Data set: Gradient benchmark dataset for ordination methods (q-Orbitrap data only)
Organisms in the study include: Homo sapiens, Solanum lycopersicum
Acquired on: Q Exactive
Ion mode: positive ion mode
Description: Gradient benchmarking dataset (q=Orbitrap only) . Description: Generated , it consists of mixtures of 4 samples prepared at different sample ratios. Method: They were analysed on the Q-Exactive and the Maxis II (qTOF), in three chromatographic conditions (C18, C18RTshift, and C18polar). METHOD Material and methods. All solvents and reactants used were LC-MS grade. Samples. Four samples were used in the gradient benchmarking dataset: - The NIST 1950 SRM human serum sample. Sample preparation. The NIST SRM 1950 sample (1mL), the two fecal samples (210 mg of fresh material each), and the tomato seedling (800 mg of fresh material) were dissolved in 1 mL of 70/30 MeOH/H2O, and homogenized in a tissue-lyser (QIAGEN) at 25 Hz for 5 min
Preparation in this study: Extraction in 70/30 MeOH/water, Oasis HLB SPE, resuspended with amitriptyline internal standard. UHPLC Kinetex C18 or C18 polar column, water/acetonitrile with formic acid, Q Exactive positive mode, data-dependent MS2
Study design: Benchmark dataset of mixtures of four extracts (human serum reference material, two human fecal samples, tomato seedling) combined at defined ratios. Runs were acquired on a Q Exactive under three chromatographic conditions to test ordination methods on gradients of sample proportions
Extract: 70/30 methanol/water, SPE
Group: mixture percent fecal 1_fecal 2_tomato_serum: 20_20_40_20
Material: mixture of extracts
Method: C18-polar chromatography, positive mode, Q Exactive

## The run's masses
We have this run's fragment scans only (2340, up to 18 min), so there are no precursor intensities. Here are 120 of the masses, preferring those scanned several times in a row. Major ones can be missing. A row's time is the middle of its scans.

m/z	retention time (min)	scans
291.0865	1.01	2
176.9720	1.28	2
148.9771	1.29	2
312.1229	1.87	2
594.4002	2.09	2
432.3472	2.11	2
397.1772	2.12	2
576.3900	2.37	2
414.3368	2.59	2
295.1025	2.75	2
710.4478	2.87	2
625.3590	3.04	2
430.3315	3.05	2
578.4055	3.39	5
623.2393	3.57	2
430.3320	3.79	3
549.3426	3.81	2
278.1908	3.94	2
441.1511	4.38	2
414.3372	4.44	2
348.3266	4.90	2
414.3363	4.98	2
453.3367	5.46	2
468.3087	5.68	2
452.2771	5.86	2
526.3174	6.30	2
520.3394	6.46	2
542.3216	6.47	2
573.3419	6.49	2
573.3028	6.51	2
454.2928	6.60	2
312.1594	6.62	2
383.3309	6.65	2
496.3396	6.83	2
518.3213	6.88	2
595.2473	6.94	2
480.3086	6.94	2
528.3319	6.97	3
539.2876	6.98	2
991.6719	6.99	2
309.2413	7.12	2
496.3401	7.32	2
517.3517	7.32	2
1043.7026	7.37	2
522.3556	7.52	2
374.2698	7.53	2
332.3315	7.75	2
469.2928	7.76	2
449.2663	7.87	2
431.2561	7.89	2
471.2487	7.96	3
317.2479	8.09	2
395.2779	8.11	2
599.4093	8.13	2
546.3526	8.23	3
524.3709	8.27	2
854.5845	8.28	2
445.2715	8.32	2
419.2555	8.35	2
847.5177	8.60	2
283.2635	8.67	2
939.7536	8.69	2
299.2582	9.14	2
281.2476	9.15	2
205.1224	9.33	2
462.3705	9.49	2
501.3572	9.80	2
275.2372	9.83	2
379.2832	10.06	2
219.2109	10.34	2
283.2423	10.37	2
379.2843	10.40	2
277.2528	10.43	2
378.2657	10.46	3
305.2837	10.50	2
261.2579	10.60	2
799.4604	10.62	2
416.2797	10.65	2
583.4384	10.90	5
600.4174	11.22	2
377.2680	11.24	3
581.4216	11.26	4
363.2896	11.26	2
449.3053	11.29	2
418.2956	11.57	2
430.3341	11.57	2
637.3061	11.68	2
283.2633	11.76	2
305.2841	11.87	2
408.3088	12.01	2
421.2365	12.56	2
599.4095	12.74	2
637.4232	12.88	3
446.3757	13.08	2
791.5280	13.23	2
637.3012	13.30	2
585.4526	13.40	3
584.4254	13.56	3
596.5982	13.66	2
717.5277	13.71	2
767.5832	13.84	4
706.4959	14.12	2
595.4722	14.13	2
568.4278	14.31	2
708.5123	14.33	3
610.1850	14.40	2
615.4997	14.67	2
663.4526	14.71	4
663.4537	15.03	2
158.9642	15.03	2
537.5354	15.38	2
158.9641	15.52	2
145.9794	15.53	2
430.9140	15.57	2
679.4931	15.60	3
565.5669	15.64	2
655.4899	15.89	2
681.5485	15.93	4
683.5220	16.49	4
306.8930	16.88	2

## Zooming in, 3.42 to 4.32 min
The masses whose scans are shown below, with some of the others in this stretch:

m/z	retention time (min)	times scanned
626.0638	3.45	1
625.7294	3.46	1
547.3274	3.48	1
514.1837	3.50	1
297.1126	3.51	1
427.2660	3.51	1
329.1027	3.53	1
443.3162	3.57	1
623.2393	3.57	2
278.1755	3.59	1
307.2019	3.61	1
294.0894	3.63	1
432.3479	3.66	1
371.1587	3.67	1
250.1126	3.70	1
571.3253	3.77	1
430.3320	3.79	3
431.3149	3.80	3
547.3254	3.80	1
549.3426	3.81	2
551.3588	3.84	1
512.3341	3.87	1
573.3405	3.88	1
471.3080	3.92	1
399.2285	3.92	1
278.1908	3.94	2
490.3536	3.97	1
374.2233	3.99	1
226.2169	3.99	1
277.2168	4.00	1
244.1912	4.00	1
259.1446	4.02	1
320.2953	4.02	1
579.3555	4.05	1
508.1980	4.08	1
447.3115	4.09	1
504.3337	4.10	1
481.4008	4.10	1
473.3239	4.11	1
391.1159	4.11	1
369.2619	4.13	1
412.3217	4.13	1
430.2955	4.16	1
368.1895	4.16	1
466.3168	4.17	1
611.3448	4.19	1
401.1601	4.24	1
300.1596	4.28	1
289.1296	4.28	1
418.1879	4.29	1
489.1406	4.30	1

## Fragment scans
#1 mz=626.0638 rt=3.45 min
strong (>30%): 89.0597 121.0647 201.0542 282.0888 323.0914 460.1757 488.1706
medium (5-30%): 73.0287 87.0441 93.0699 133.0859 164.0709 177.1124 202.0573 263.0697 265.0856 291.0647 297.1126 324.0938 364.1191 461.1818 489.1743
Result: Low-mass fragments fit 133.0859 C6H13O3+, 121.0647 C8H9O+, 93.0699 C7H9+, 89.0597 C4H9O2+, 87.0441 C4H7O2+, 73.0287 C3H5O2+.

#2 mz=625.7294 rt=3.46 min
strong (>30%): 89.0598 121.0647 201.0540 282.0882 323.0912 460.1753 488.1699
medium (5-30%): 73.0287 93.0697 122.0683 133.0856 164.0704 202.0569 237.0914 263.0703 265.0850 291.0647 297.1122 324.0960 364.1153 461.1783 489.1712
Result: Low-mass fragments fit 133.0856 C6H13O3+, 121.0647 C8H9O+, 93.0697 C7H9+, 89.0598 C4H9O2+, 73.0287 C3H5O2+.

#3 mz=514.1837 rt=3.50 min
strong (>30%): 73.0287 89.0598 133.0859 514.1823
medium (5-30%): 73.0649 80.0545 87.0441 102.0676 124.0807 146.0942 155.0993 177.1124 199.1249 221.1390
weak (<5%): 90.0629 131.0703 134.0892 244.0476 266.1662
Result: Low-mass fragments fit 133.0859 C6H13O3+, 89.0598 C4H9O2+, 87.0441 C4H7O2+, 73.0649 C4H9O+, 73.0287 C3H5O2+.

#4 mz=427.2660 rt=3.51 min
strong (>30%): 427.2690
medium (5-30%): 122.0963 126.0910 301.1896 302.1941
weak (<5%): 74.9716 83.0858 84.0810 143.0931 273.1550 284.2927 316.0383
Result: Low-mass fragments fit 143.0931 C5H11N4O+, 126.0910 C7H12NO+, 122.0963 C8H12N+, 84.0810 C5H10N+, 83.0858 C6H11+.

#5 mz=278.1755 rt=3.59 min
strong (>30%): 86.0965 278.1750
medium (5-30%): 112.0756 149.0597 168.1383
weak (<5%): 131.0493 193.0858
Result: Tentatively O=C(CCCCc1ccc(O)c(O)c1)N1CCCCC1 or a related isomer (C16H23NO3, [M+H]+). Likely class: Piperidines.
Structure candidates for C16H23NO3 [M+H]+, most likely first: O=C(CCCCc1ccc(O)c(O)c1)N1CCCCC1, p=0.47 | other, p=0.53
Assigned peaks: 86.0965 C5H12N+ (loss of C11H12O3) | 112.0756 C6H10NO+ (loss of C10H14O2) | 149.0597 C9H9O2+ (loss of C7H15NO) | 168.1383 C10H18NO+ (loss of C6H6O2) | 193.0858 C11H13O3+ (loss of C5H11N) | 278.1750 C16H24NO3+ (precursor)

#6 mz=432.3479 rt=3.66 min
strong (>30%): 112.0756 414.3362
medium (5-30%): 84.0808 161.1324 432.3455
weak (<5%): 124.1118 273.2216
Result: Tentatively CC1CNC2C(C)C3C(CC4C5CCC6CC(O)CCC6(C)C5CCC43C)OC2(O)C1 or a related isomer (C27H45NO3, [M+H]+). Likely class: Steroids and steroid derivatives.
Structure candidates for C27H45NO3 [M+H]+, most likely first: CC1CNC2C(C)C3C(CC4C5CCC6CC(O)CCC6(C)C5CCC43C)OC2(O)C1, p=0.18 | CC1CNC2(CC1O)OC1CC3C4CCC5CC(O)CCC5(C)C4CCC3(C)C1C2C, p=0.06 | Peimine, CC1CCC2N(C1)CC1C3CC4C(CC(O)C5CC(O)CCC54C)C3CCC1C2(C)O, p=0.03 | other, p=0.73
Assigned peaks: 84.0808 C5H10N+ | 112.0756 C6H10NO+ | 161.1324 C12H17+ | 414.3362 C27H44NO2+ (loss of H2O) | 432.3455 C27H46NO3+ (precursor)

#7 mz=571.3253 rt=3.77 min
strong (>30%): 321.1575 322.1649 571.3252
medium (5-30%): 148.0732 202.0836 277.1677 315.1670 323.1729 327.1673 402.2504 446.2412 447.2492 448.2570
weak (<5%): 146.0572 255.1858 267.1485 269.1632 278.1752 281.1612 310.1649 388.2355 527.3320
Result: Ion formula probably C32H44N4NaO4+.
Assigned peaks: 146.0572 C7H9NNaO+ | 148.0732 C7H11NNaO+ | 202.0836 C10H13NNaO2+ | 255.1858 C17H23N2+ | 267.1485 C17H19N2O+ | 269.1632 C15H22N2NaO+ | 277.1677 C17H22N2Na+ | 278.1752 C16H24NO3+ | 315.1670 C16H24N2NaO3+ | 321.1575 C18H22N2NaO2+ | 322.1649 C18H23N2NaO2+• | 323.1729 C18H24N2NaO2+ | 327.1673 C17H24N2NaO3+ | 402.2504 C24H33N3NaO+ (loss of C8H11NO3) | 446.2412 C25H33N3NaO3+ (loss of C7H11NO) | 448.2570 C25H35N3NaO3+ (loss of C7H9NO) | 571.3252 C32H44N4NaO4+ (precursor)

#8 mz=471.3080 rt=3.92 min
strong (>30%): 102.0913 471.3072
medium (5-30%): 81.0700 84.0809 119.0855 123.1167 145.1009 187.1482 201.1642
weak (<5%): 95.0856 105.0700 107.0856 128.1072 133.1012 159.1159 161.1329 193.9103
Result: The ion is C27H44NaO5+. Another ion of the same compound would help confirm this. Some main peaks are unassigned, so the spectrum may be mixed.

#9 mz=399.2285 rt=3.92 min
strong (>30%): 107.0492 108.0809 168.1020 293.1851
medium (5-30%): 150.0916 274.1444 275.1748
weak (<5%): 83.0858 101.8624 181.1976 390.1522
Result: C23H31N2O4+; most likely C23H30N2O4 as [M+H]+. No structure assigned.
Assigned peaks: 107.0492 C7H7O+ | 108.0809 C7H10N+ | 150.0916 C9H12NO+ | 168.1020 C9H14NO2+ | 274.1444 C16H20NO3+ (loss of C7H11NO) | 275.1748 C16H23N2O2+ (loss of C7H8O2) | 293.1851 C16H25N2O3+ (loss of C7H6O)

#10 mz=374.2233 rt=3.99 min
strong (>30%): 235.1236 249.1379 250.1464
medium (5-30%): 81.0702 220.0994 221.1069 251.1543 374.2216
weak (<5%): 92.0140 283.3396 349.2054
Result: Formula candidates: C24H28N3O+, score 0.89. The first would be C24H27N3O as [M+H]+. If C24H28N3O+: peaks explained: 251.1543 C17H19N2+, 249.1379 C17H17N2+, 235.1236 C16H15N2+, 221.1069 C15H13N2+, 81.0702 C6H9+.

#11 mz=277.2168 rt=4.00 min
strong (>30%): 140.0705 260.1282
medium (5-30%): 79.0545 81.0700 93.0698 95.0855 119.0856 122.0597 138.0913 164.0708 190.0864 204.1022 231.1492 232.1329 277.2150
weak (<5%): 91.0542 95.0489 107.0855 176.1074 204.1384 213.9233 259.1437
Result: Ion formula probably C18H29O2+. This scan alone may not settle the call. Some main peaks are unassigned, so the spectrum may be mixed.

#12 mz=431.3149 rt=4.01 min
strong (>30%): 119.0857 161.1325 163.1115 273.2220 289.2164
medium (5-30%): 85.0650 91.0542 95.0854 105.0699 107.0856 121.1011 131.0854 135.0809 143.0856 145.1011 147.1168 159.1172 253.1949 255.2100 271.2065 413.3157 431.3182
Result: C27H43O4+; most likely C27H42O4 as [M+H]+. No structure assigned.
Assigned peaks: 85.0650 C5H9O+ | 91.0542 C7H7+ | 95.0854 C7H11+ | 105.0699 C8H9+ | 107.0856 C8H11+ | 119.0857 C9H11+ | 131.0854 C10H11+ | 135.0809 C9H11O+ | 143.0856 C11H11+ | 145.1011 C11H13+ | 147.1168 C11H15+ | 159.1172 C12H15+ | 161.1325 C12H17+ | 163.1115 C11H15O+ | 253.1949 C19H25+ (loss of C8H18O4) | 255.2100 C19H27+ (loss of C8H16O4) | 271.2065 C19H27O+ (loss of C8H16O3) | 273.2220 C19H29O+ (loss of C8H14O3) | 289.2164 C19H29O2+ (loss of C8H14O2) | 431.3182 C27H43O4+ (precursor)

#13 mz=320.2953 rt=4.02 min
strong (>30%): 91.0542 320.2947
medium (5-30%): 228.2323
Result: C21H38NO+; most likely C21H38NO as [M]+. No structure assigned.
Assigned peaks: 91.0542 C7H7+ | 228.2323 C14H30NO+ (loss of C7H8) | 320.2947 C21H38NO+ (precursor)

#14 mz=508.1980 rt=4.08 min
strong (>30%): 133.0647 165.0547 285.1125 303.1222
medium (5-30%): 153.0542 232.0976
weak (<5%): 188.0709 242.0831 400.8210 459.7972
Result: Low-mass fragments fit 153.0542 C8H9O3+. Formula candidates: C28H30NO8+, score 0.24.

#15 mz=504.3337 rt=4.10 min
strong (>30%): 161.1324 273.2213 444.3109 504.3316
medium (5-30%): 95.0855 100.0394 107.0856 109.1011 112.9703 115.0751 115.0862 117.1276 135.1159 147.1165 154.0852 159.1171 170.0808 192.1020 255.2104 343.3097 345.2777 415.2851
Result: C29H46NO6+; most likely C29H45NO6 as [M+H]+. No structure assigned. Likely class: Steroids and steroid derivatives.
Structure candidates for C29H45NO6 [M+H]+, most likely first: CC(=O)OC1CC(C(=O)O)CNC12OC1CC3C4CCC5CC(O)CCC5(C)C4CCC3(C)C1C2C (in silico), p=0.11 | other, p=0.89
Assigned peaks: 95.0855 C7H11+ | 100.0394 C4H6NO2+ | 107.0856 C8H11+ | 109.1011 C8H13+ | 115.0751 C6H11O2+ | 117.1276 C7H17O+ | 147.1165 C11H15+ | 159.1171 C12H15+ | 161.1324 C12H17+ | 170.0808 C8H12NO3+ | 192.1020 C11H14NO2+ | 255.2104 C19H27+ | 273.2213 C19H29O+ | 345.2777 C23H37O2+ (loss of C6H9NO4) | 415.2851 C26H39O4+ (loss of C3H7NO2) | 444.3109 C27H42NO4+ (loss of C2H4O2) | 504.3316 C29H46NO6+ (precursor)

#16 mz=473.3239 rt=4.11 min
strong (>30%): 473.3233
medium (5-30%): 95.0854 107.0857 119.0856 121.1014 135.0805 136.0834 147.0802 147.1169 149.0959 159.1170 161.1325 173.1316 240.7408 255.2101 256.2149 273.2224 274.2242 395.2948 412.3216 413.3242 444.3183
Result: Ion formula probably C27H46NaO5+. Another ion of the same compound would help confirm this.

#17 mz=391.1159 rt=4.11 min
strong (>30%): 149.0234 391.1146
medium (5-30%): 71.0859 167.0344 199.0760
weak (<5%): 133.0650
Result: C21H20NaO6+; most likely C21H20O6 as [M+Na]+. No structure assigned. This scan alone may not settle the call.
Structure candidates for C21H20O6 [M+Na]+, most likely first: curcumin, COc1cc(C=CC(=O)CC(=O)C=Cc2ccc(O)c(OC)c2)ccc1O, p=0.12 | other, p=0.88
Assigned peaks: 71.0859 C5H11+ | 133.0650 C9H9O+ | 149.0234 C8H5O3+ | 167.0344 C8H7O4+ | 199.0760 C13H11O2+ (loss of C8H9NaO4) | 391.1146 C21H20NaO6+ (precursor)

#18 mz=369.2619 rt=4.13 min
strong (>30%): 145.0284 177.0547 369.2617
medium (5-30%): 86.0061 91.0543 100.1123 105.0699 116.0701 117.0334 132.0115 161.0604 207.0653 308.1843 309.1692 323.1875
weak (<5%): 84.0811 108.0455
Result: Low-mass fragments fit 116.0701 C5H10NO2+, 105.0699 C8H9+, 100.1123 C6H14N+, 91.0543 C7H7+.

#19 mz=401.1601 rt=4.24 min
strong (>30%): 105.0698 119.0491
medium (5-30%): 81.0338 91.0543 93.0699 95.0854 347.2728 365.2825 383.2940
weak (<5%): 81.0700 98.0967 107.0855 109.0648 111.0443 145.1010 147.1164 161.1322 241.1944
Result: C22H25O7+; most likely C22H24O7 as [M+H]+. No structure assigned.
Assigned peaks: 81.0338 C5H5O+ | 81.0700 C6H9+ | 91.0543 C7H7+ | 93.0699 C7H9+ | 95.0854 C7H11+ | 105.0698 C8H9+ | 109.0648 C7H9O+ | 119.0491 C8H7O+ | 145.1010 C11H13+ | 161.1322 C12H17+

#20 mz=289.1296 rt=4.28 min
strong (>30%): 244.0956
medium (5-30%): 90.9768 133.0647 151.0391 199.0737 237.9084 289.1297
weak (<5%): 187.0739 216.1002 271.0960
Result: Formula candidates: C14H17N4O3+, score 0.74. The first would be C14H16N4O3 as [M+H]+. If C14H17N4O3+: assigned ions: 151.0391 C8H7O3+, 133.0647 C9H9O+.

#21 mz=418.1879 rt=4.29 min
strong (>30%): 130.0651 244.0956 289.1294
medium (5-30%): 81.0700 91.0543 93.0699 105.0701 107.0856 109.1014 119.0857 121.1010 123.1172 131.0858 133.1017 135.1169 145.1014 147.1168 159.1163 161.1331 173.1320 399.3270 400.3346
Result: Comes out with scan 19, and together they fit one molecule, C22H24O7, as [M+H]+ there and [M+NH4]+ here. Going by this scan only: Low-mass fragments fit 173.1320 C13H17+, 159.1163 C12H15+, 147.1168 C11H15+, 145.1014 C11H13+, 133.1017 C10H13+, 131.0858 C10H11+, 130.0651 C9H8N+, 123.1172 C9H15+, 119.0857 C9H11+, 109.1014 C8H13+, 107.0856 C8H11+, 105.0701 C8H9+, 93.0699 C7H9+, 91.0543 C7H7+, 81.0700 C6H9+.

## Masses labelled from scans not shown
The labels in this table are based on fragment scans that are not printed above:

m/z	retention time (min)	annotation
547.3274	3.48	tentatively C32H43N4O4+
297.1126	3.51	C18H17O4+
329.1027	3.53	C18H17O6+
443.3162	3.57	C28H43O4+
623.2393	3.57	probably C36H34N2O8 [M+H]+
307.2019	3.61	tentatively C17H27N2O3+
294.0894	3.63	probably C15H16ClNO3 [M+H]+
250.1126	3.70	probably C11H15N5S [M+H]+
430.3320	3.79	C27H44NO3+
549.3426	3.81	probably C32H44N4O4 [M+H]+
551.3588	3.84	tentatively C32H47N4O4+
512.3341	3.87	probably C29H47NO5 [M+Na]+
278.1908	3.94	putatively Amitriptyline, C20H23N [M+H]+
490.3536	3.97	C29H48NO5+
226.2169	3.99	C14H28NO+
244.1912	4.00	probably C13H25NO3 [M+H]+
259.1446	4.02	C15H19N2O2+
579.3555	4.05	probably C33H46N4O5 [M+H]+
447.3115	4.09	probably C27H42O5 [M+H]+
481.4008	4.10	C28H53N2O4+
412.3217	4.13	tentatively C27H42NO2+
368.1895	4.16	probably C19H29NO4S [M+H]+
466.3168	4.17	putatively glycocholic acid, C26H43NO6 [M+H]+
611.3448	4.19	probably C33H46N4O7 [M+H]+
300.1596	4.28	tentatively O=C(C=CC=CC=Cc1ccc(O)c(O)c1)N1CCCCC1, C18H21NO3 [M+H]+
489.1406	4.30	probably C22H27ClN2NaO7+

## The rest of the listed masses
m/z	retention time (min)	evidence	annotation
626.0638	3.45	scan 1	unknown
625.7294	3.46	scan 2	unknown
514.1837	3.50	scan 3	unknown
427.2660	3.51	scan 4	unknown
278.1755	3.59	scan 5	tentatively O=C(CCCCc1ccc(O)c(O)c1)N1CCCCC1 or an isomer, C16H23NO3 [M+H]+
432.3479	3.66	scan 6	tentatively CC1CNC2C(C)C3C(CC4C5CCC6CC(O)CCC6(C)C5CCC43C)OC2(O)C1 or an isomer, C27H45NO3 [M+H]+
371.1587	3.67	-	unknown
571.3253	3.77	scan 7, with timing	probably [M+Na]+ of the molecule that gives 549.3426 (C32H44N4O4)
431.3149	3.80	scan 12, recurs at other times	probably C27H42O4 [M+H]+ (perhaps background, or a peak's tail)
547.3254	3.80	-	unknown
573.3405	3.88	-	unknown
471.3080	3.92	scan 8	probably C27H44NaO5+ (the spectrum may be mixed)
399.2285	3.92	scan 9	probably C23H30N2O4 [M+H]+
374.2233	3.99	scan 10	unknown
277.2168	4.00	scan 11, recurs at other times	tentatively C18H29O2+ (the spectrum may be mixed) (perhaps background, or a peak's tail)
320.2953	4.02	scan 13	probably C21H38NO [M]+
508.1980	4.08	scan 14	unknown
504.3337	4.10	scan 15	probably C29H45NO6 [M+H]+
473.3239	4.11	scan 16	tentatively C27H46NaO5+
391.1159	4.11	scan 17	probably C21H20O6 [M+Na]+
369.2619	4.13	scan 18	unknown
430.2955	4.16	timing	probably [M+H-2H2O]+ of the molecule that gives 466.3168 (putatively glycocholic acid)
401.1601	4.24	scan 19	probably C22H24O7 [M+H]+
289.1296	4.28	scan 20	unknown
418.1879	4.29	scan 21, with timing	probably [M+NH4]+ of the molecule that gives 401.1601 (C22H24O7)

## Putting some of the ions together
- At 3.81 min, 2 masses probably come from one molecule, C32H44N4O4: 549.3426 [M+H]+ and 571.3253 [M+Na]+.
- At 4.17 min, 2 masses probably come from one molecule, putatively glycocholic acid (C26H43NO6): 466.3168 [M+H]+ and 430.2955 [M+H-2H2O]+.
- At 4.24 min, 2 masses probably come from one molecule, C22H24O7: 401.1601 [M+H]+ and 418.1879 [M+NH4]+.